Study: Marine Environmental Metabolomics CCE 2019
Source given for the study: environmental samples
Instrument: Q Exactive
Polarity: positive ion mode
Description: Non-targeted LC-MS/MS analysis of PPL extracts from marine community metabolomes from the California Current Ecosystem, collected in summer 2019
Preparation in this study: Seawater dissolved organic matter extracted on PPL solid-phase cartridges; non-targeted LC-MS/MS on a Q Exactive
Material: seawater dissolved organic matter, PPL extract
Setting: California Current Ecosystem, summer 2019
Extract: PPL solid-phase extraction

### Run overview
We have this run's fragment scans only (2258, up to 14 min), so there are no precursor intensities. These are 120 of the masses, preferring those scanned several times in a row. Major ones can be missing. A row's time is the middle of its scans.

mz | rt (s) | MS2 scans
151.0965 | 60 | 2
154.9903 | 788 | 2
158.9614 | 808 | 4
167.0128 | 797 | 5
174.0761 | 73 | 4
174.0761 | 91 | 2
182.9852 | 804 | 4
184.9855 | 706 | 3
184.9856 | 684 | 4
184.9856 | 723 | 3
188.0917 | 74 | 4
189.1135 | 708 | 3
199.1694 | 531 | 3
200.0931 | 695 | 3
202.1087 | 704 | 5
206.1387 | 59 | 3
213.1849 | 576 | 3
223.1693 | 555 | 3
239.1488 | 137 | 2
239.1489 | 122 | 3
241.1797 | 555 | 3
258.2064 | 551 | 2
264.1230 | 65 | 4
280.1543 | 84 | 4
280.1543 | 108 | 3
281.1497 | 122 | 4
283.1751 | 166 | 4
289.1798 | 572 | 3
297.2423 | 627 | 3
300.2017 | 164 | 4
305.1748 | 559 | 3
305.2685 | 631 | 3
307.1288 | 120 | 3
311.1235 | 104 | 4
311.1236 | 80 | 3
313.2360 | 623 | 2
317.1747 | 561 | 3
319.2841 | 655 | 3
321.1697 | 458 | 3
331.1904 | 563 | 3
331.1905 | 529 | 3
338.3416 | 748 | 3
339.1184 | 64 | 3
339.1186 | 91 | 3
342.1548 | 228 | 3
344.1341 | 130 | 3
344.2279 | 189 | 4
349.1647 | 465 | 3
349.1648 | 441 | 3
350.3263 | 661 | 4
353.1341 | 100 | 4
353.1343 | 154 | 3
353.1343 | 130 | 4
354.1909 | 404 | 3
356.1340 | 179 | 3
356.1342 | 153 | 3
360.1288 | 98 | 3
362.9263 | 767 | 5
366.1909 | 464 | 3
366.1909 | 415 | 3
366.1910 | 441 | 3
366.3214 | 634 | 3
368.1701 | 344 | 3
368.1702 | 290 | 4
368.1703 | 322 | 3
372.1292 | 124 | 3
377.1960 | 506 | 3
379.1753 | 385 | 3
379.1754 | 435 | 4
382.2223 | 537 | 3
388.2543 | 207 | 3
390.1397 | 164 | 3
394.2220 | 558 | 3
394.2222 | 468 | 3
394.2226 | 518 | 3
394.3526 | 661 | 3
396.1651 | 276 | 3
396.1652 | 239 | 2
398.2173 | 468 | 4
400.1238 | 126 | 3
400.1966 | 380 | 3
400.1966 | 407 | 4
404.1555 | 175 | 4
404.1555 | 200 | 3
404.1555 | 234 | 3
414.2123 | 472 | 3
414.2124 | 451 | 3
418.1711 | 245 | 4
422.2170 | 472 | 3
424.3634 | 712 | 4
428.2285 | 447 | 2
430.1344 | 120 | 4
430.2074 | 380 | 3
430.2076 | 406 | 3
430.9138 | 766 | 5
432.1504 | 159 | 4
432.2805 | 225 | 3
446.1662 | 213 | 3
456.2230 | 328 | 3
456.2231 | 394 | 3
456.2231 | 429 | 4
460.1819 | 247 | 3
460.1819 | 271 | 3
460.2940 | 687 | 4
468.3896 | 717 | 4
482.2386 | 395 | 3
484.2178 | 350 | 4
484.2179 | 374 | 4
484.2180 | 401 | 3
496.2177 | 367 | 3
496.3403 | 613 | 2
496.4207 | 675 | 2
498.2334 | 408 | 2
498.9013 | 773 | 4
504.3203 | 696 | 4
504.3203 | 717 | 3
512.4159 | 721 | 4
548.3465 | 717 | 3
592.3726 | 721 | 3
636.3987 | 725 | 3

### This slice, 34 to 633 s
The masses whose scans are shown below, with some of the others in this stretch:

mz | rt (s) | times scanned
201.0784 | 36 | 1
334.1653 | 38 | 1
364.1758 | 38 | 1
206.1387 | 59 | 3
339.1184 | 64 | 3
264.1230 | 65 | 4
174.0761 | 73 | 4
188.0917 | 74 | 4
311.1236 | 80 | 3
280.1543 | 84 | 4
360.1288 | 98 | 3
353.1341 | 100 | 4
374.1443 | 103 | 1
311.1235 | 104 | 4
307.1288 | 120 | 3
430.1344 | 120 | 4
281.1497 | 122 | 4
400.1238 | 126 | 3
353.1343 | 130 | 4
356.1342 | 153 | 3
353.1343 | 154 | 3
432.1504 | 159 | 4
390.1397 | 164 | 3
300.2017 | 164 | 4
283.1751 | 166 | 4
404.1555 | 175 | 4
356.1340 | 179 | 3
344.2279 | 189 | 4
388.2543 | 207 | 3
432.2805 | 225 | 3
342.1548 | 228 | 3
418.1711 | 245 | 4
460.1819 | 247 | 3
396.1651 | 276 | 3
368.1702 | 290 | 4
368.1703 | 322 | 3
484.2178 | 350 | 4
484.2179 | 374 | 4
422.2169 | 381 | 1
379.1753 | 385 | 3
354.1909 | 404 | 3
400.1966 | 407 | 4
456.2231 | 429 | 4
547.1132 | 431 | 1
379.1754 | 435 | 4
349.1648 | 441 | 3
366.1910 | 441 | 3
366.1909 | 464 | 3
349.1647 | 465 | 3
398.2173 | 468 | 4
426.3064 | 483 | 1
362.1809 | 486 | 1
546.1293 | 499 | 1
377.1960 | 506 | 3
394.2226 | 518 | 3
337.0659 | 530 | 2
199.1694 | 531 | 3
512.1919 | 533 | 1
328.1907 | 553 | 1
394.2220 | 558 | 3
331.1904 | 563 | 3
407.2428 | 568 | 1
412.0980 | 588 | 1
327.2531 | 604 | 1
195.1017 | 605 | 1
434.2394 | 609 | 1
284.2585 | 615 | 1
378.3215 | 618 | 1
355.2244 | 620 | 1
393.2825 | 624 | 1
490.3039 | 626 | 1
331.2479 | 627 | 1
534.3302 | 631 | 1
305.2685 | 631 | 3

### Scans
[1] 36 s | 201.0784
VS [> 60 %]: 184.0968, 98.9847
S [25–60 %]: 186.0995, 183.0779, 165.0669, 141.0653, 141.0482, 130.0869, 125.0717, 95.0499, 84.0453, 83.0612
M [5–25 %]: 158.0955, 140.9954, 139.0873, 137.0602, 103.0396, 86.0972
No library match. No formula scored well. By mass alone: 139.0873 C7H11N2O+, 137.0602 C8H9O2+, 125.0717 C6H9N2O+, 95.0499 C6H7O+, 86.0972 C5H12N+. Often a marker: 86.0972 (leucine or isoleucine immonium); isomers are possible.

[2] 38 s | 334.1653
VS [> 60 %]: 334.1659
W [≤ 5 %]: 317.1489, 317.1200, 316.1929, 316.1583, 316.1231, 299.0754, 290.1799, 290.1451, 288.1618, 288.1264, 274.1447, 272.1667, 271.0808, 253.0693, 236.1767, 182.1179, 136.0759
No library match. No formula scored well. Losses from the precursor: CH2O2 to 288.1618, C2H4O2 to 274.1447. By mass alone: 136.0759 C8H10NO+. Often a marker: 136.0759 (tyrosine immonium); isomers are possible.

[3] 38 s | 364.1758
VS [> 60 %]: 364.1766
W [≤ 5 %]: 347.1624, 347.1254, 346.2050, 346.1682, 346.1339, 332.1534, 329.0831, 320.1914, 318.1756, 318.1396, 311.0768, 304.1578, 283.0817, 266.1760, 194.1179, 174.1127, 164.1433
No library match. No formula scored well. By mass alone: 174.1127 C8H16NO3+.

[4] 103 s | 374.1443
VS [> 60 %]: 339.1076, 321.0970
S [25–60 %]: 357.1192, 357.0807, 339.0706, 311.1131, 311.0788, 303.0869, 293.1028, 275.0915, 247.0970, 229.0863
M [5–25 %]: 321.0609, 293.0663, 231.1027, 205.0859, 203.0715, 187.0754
Likely formula C16H20O9 ([M+NH4]+, ion C16H24NO9+).
Annotated peaks: 187.0754: C12H11O2+ | 203.0715: C12H11O3+ | 205.0859: C12H13O3+ (loss of C4H11NO6) | 229.0863: C14H13O3+ | 231.1027: C14H15O3+ | 247.0970: C14H15O4+ | 275.0915: C15H15O5+ | 293.0663: C14H13O7+ | 293.1028: C15H17O6+ | 303.0869: C16H15O6+ | 311.1131: C15H19O7+ (loss of CH5NO2) | 357.1192: C16H21O9+ (loss of NH3)

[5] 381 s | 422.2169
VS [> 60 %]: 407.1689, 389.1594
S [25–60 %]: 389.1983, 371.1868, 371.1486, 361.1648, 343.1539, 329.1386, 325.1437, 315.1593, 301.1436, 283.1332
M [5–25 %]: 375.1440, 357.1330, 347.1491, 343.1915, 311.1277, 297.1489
Composition C22H32NO7+; not identified further. This ion alone may not settle the call.

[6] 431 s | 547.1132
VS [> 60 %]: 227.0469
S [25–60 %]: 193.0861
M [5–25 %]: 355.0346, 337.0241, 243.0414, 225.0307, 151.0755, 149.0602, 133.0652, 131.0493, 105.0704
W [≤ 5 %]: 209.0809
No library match. No formula scored well. By mass alone: 131.0493 C9H7O+, 105.0704 C8H9+.

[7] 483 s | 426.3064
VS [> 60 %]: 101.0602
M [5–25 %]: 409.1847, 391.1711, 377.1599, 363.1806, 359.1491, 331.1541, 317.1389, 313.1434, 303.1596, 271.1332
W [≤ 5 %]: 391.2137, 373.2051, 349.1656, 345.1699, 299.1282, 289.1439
Tentative composition C20H44NO8+. This spectrum alone may not be enough to confirm it.
Annotated peaks: 101.0602: C5H9O2+

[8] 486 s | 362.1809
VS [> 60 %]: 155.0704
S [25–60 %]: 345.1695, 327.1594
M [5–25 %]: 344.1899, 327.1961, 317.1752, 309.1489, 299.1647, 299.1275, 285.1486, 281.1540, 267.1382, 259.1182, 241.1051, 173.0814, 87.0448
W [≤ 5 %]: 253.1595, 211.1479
[M+NH4]+ of C16H24O8; a weak lead is CC1CC(=O)OC(C)CC(=O)OC(C)CC(=O)OC(C)CC(=O)O1 or something close to it.
Annotated peaks: 87.0448: C4H7O2+ | 155.0704: C8H11O3+ | 173.0814: C8H13O4+ (loss of C8H15NO4) | 259.1182: C12H19O6+ (loss of C4H9NO2)
Candidates for C16H24O8 [M+NH4]+, with the chance of each: CC1CC(=O)OC(C)CC(=O)OC(C)CC(=O)OC(C)CC(=O)O1 (34%) | none of these (66%)

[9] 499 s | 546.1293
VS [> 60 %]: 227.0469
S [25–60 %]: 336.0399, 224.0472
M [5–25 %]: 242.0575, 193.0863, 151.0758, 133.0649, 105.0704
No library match. No formula scored well. By mass alone: 133.0649 C9H9O+, 105.0704 C8H9+.

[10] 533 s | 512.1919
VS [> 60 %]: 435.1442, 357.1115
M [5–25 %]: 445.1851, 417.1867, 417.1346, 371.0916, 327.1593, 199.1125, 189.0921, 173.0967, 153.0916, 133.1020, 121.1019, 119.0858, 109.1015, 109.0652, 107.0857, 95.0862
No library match. No formula scored well. By mass alone: 153.0916 C9H13O2+, 133.1020 C10H13+, 121.1019 C9H13+, 119.0858 C9H11+, 109.1015 C8H13+, 109.0652 C7H9O+, 107.0857 C8H11+, 95.0862 C7H11+.

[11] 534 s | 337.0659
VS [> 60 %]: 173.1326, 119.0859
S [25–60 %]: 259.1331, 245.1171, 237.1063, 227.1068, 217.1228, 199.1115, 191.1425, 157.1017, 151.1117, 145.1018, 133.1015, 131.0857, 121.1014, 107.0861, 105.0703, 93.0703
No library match. Formula candidates: C14H18BrN4O+, score 0.09. By mass alone: 133.1015 C10H13+, 131.0857 C10H11+, 121.1014 C9H13+, 119.0859 C9H11+, 107.0861 C8H11+, 105.0703 C8H9+, 93.0703 C7H9+.

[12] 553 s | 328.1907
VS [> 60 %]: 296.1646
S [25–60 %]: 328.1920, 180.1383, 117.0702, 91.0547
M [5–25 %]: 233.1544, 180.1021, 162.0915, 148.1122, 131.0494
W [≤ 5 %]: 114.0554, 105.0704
Composition C20H26NO3+; not identified further.
Annotated peaks: 91.0547: C7H7+ | 105.0704: C8H9+ | 114.0554: C5H8NO2+ | 117.0702: C9H9+ | 131.0494: C9H7O+ (loss of C11H19NO2) | 148.1122: C10H14N+ (loss of C10H12O3) | 162.0915: C10H12NO+ (loss of C10H14O2) | 180.1021: C10H14NO2+ (loss of C10H12O) | 180.1383: C11H18NO+ (loss of C9H8O2) | 233.1544: C15H21O2+ (loss of C5H5NO) | 328.1920: precursor

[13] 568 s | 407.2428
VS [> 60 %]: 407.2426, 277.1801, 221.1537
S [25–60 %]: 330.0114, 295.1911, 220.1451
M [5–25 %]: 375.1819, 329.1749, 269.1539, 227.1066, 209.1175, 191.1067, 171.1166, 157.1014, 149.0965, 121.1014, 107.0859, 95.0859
Likely formula C23H34O6 ([M+H]+, ion C23H35O6+).
Annotated peaks: 95.0859: C7H11+ | 107.0859: C8H11+ | 121.1014: C9H13+ | 149.0965: C10H13O+ | 157.1014: C12H13+ | 171.1166: C13H15+ | 191.1067: C12H15O2+ | 209.1175: C12H17O3+ (loss of C11H18O3) | 221.1537: C14H21O2+ (loss of C9H14O4) | 277.1801: C17H25O3+ (loss of C6H10O3) | 295.1911: C17H27O4+ (loss of C6H8O2) | 329.1749: C20H25O4+ | 407.2426: precursor
Candidates for C23H34O6 [M+H]+, with the chance of each: COC1=CC(C)C2CC3OC(=O)CC4C(C)C(OC)C(OC)C(C2(C)C1=O)C34C (13%) | COC1=CC(C)C2CC3OC(OC)CC4C(C)C5OCOC5C(C2(C)C1=O)C34C (in silico) (13%) | CC12CC(O)C(O)CC1(O)CCC1C2CCC2(C)C(C3=CC(=O)OC3)CCC12O (6%) | C=C1C(=O)CC2OC(=O)C(=C(O)C2CC)CCC2(C)CC(C)C(O2)C(C)C1OC (3%) | none of these (65%)

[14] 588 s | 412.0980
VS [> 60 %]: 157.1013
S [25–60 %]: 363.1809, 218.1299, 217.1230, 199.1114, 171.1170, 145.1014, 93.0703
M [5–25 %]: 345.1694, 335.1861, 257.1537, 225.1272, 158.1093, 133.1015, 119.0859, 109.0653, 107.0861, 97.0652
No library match. Formula candidates: C22H20Cl2N3O+, score 0.48. By mass alone: 171.1170 C13H15+, 157.1013 C12H13+, 145.1014 C11H13+, 133.1015 C10H13+, 119.0859 C9H11+, 109.0653 C7H9O+, 107.0861 C8H11+, 97.0652 C6H9O+, 93.0703 C7H9+.

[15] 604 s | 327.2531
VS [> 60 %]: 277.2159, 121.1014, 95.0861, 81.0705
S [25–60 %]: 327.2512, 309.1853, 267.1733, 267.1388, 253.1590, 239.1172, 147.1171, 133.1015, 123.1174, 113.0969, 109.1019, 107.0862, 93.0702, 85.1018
Composition C19H35O4+; not identified further.
Annotated peaks: 81.0705: C6H9+ | 85.1018: C6H13+ | 93.0702: C7H9+ | 95.0861: C7H11+ | 107.0862: C8H11+ | 109.1019: C8H13+ | 113.0969: C7H13O+ | 121.1014: C9H13+ | 123.1174: C9H15+ | 133.1015: C10H13+ | 147.1171: C11H15+ | 327.2512: precursor

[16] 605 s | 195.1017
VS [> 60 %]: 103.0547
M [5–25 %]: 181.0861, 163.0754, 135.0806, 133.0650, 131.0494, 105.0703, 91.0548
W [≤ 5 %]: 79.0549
Composition C11H15O3+; not identified further.
Annotated peaks: 79.0549: C6H7+ (loss of C5H8O3) | 91.0548: C7H7+ (loss of C4H8O3) | 103.0547: C8H7+ (loss of C3H8O3) | 105.0703: C8H9+ (loss of C3H6O3) | 131.0494: C9H7O+ | 133.0650: C9H9O+ (loss of C2H6O2) | 135.0806: C9H11O+ (loss of C2H4O2) | 163.0754: C10H11O2+ (loss of CH4O) | 181.0861: C10H13O3+ (loss of CH2)

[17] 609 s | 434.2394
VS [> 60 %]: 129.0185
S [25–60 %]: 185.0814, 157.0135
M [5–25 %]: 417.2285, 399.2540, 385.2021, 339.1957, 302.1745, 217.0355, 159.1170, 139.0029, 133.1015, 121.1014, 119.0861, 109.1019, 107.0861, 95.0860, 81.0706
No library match. No formula scored well. By mass alone: 159.1170 C12H15+, 157.0135 C6H5O5+, 133.1015 C10H13+, 129.0185 C5H5O4+, 121.1014 C9H13+, 119.0861 C9H11+, 109.1019 C8H13+, 107.0861 C8H11+, 95.0860 C7H11+, 81.0706 C6H9+.

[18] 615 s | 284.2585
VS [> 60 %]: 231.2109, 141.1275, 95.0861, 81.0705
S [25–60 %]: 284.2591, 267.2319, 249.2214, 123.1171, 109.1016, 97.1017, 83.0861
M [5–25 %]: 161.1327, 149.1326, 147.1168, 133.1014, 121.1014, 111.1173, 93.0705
Composition C17H34NO2+; not identified further.
Annotated peaks: 81.0705: C6H9+ | 83.0861: C6H11+ | 93.0705: C7H9+ | 95.0861: C7H11+ (loss of C10H23NO2) | 97.1017: C7H13+ (loss of C10H21NO2) | 109.1016: C8H13+ (loss of C9H21NO2) | 111.1173: C8H15+ (loss of C9H19NO2) | 121.1014: C9H13+ | 123.1171: C9H15+ (loss of C8H19NO2) | 133.1014: C10H13+ | 141.1275: C9H17O+ (loss of C8H17NO) | 147.1168: C11H15+ | 149.1326: C11H17+ | 231.2109: C17H27+ (loss of 2 H2O + NH3) | 249.2214: C17H29O+ (loss of H2O + NH3) | 267.2319: C17H31O2+ (loss of NH3) | 284.2591: precursor

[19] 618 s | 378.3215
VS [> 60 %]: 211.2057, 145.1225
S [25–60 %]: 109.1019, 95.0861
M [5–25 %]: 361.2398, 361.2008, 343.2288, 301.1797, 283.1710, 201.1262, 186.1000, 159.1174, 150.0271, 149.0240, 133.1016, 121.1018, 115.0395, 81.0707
Composition C20H44NO5+; not identified further. This ion alone may not settle the call.
Annotated peaks: 81.0707: C6H9+ | 95.0861: C7H11+ | 109.1019: C8H13+ | 115.0395: C5H7O3+ | 121.1018: C9H13+ | 133.1016: C10H13+ | 145.1225: C8H17O2+ | 159.1174: C12H15+

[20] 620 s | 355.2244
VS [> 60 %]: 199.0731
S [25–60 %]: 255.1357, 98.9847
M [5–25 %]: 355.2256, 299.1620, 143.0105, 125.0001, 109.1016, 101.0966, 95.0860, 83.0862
Likely formula C16H35O6P ([M+H]+, ion C16H36O6P+). Class: Organic phosphoric acids and derivatives.
Annotated peaks: 83.0862: C6H11+ | 95.0860: C7H11+ | 98.9847: H4O4P+ | 101.0966: C6H13O+ | 109.1016: C8H13+ | 125.0001: C2H6O4P+ | 143.0105: C2H8O5P+ | 199.0731: C6H16O5P+ (loss of C10H20O) | 255.1357: C10H24O5P+ (loss of C6H12O) | 299.1620: C12H28O6P+ (loss of C4H8) | 355.2256: precursor
Candidates for C16H35O6P [M+H]+, with the chance of each: CCCCOCCOP(=O)(OCCCC)OCCOCCCC (in silico) (22%) | none of these (78%)

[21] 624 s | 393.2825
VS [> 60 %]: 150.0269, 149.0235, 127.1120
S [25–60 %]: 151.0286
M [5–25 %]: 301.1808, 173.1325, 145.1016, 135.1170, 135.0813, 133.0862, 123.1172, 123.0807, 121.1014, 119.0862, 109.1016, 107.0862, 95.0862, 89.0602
Tentative composition C23H38NO4+. What was isolated is the M+1 isotope of that ion.

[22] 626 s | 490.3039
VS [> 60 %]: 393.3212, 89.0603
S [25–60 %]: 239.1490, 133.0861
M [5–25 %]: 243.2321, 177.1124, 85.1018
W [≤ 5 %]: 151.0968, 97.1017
Likely formula C21H44O9S ([M+NH4]+, ion C21H48NO9S+). Class: Organic sulfuric acids and derivatives.
Annotated peaks: 85.1018: C6H13+ | 89.0603: C4H9O2+ | 97.1017: C7H13+ | 133.0861: C6H13O3+ | 151.0968: C6H15O4+ | 177.1124: C8H17O4+ | 239.1490: C10H23O6+ | 243.2321: C15H31O2+
Candidates for C21H44O9S [M+NH4]+, with the chance of each: CCCCCCCCCCCOCCOCCOCCOCCOCCOS(=O)(=O)O (in silico) (19%) | none of these (81%)

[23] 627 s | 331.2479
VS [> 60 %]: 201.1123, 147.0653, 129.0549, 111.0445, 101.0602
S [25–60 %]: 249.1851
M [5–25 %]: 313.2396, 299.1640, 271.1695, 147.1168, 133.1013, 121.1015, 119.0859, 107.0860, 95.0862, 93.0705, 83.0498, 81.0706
Likely formula C18H34O5 ([M+H]+, ion C18H35O5+).
Annotated peaks: 81.0706: C6H9+ | 83.0498: C5H7O+ | 93.0705: C7H9+ | 95.0862: C7H11+ | 101.0602: C5H9O2+ | 107.0860: C8H11+ | 111.0445: C6H7O2+ | 119.0859: C9H11+ | 121.1015: C9H13+ | 129.0549: C6H9O3+ | 133.1013: C10H13+ | 147.0653: C6H11O4+ (loss of C12H24O) | 147.1168: C11H15+ | 201.1123: C10H17O4+ (loss of C8H18O) | 249.1851: C16H25O2+

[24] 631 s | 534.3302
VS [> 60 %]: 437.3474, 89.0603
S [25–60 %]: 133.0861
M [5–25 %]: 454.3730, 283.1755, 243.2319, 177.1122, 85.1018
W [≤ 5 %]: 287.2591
Likely formula C23H48O10S ([M+NH4]+, ion C23H52NO10S+). Class: Organic sulfuric acids and derivatives.
Annotated peaks: 85.1018: C6H13+ | 89.0603: C4H9O2+ | 133.0861: C6H13O3+ | 177.1122: C8H17O4+ | 243.2319: C15H31O2+ | 283.1755: C12H27O7+ | 287.2591: C17H35O3+
Candidates for C23H48O10S [M+NH4]+, with the chance of each: CCCCCCCCCCCOCCOCCOCCOCCOCCOCCOS(=O)(=O)O (in silico) (19%) | none of these (81%)

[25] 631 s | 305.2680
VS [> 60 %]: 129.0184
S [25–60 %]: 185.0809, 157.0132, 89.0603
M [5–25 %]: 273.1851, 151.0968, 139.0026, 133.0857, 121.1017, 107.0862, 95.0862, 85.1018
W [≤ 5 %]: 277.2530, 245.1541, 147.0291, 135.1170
Likely formula C17H36O4 ([M+H]+, ion C17H37O4+).

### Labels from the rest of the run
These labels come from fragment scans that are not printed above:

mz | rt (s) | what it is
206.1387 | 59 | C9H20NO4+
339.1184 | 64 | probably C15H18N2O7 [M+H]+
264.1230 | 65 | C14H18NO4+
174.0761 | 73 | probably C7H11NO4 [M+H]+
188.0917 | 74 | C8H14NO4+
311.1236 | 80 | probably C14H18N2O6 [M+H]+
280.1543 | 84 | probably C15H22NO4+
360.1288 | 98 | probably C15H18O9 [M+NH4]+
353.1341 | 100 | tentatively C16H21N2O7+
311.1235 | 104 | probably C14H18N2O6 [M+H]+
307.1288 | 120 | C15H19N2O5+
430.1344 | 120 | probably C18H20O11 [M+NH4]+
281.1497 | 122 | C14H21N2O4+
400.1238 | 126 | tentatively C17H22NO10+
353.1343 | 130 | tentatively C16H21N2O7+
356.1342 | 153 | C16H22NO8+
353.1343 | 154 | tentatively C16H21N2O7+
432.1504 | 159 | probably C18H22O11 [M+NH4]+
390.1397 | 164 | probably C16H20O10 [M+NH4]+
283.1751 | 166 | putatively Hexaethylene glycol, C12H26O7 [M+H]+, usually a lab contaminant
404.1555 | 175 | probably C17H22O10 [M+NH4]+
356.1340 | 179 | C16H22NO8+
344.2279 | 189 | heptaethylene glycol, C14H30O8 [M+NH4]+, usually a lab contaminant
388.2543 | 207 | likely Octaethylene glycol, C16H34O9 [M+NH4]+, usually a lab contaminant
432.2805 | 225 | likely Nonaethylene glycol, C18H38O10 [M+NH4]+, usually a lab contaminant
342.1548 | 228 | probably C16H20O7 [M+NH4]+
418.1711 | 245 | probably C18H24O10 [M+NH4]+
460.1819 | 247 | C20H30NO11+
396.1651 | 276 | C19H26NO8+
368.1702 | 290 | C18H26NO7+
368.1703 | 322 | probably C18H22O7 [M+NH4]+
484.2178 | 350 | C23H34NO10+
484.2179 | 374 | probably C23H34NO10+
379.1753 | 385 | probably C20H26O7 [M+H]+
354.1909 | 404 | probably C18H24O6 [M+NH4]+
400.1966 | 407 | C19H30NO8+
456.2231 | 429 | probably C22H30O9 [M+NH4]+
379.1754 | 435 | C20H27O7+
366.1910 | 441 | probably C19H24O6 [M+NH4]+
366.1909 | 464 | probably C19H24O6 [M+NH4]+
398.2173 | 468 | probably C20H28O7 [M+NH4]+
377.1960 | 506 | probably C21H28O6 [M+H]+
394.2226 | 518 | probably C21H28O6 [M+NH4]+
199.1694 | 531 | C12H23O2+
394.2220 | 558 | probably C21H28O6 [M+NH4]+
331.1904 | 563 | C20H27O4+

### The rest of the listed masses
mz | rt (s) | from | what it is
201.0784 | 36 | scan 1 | not assigned
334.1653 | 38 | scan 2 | not assigned
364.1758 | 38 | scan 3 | not assigned
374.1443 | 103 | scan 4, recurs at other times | probably C16H20O9 [M+NH4]+ (perhaps background, or a peak's tail)
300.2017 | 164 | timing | probably [M+NH4]+ of the molecule that gives 283.1751 (putatively Hexaethylene glycol), usually a lab contaminant
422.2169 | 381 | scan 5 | probably C22H32NO7+
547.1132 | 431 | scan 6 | not assigned
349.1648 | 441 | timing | probably [M+H]+ of the molecule that gives 366.1910 (C19H24O6)
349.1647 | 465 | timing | probably [M+H]+ of the molecule that gives 366.1909 (C19H24O6)
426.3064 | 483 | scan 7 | tentatively C20H44NO8+
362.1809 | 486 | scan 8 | tentatively CC1CC(=O)OC(C)CC(=O)OC(C)CC(=O)OC(C)CC(=O)O1 or an isomer, C16H24O8 [M+NH4]+
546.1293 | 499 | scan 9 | not assigned
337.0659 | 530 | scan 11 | not assigned
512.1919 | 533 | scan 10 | not assigned
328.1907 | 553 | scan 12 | C20H26NO3+
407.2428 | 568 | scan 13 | probably C23H34O6 [M+H]+
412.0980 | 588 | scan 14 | not assigned
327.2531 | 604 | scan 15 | C19H35O4+
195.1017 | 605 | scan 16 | C11H15O3+
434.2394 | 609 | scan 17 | not assigned
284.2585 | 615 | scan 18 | C17H34NO2+
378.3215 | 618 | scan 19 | probably C20H44NO5+
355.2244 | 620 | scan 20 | probably C16H35O6P [M+H]+
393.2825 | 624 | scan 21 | perhaps an isotope peak of C23H38NO4+
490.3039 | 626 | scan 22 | probably C21H44O9S [M+NH4]+
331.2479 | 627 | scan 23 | probably C18H34O5 [M+H]+
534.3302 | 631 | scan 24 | probably C23H48O10S [M+NH4]+
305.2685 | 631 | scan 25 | probably C17H36O4 [M+H]+

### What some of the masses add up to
- At 166 s, 2 masses probably come from one molecule, putatively Hexaethylene glycol (C12H26O7), usually a lab contaminant: 283.1751 [M+H]+ and 300.2017 [M+NH4]+.
- At 441 s, 2 masses probably come from one molecule, C19H24O6: 366.1910 [M+NH4]+ and 349.1648 [M+H]+.
- At 464 s, 2 masses probably come from one molecule, C19H24O6: 366.1909 [M+NH4]+ and 349.1647 [M+H]+.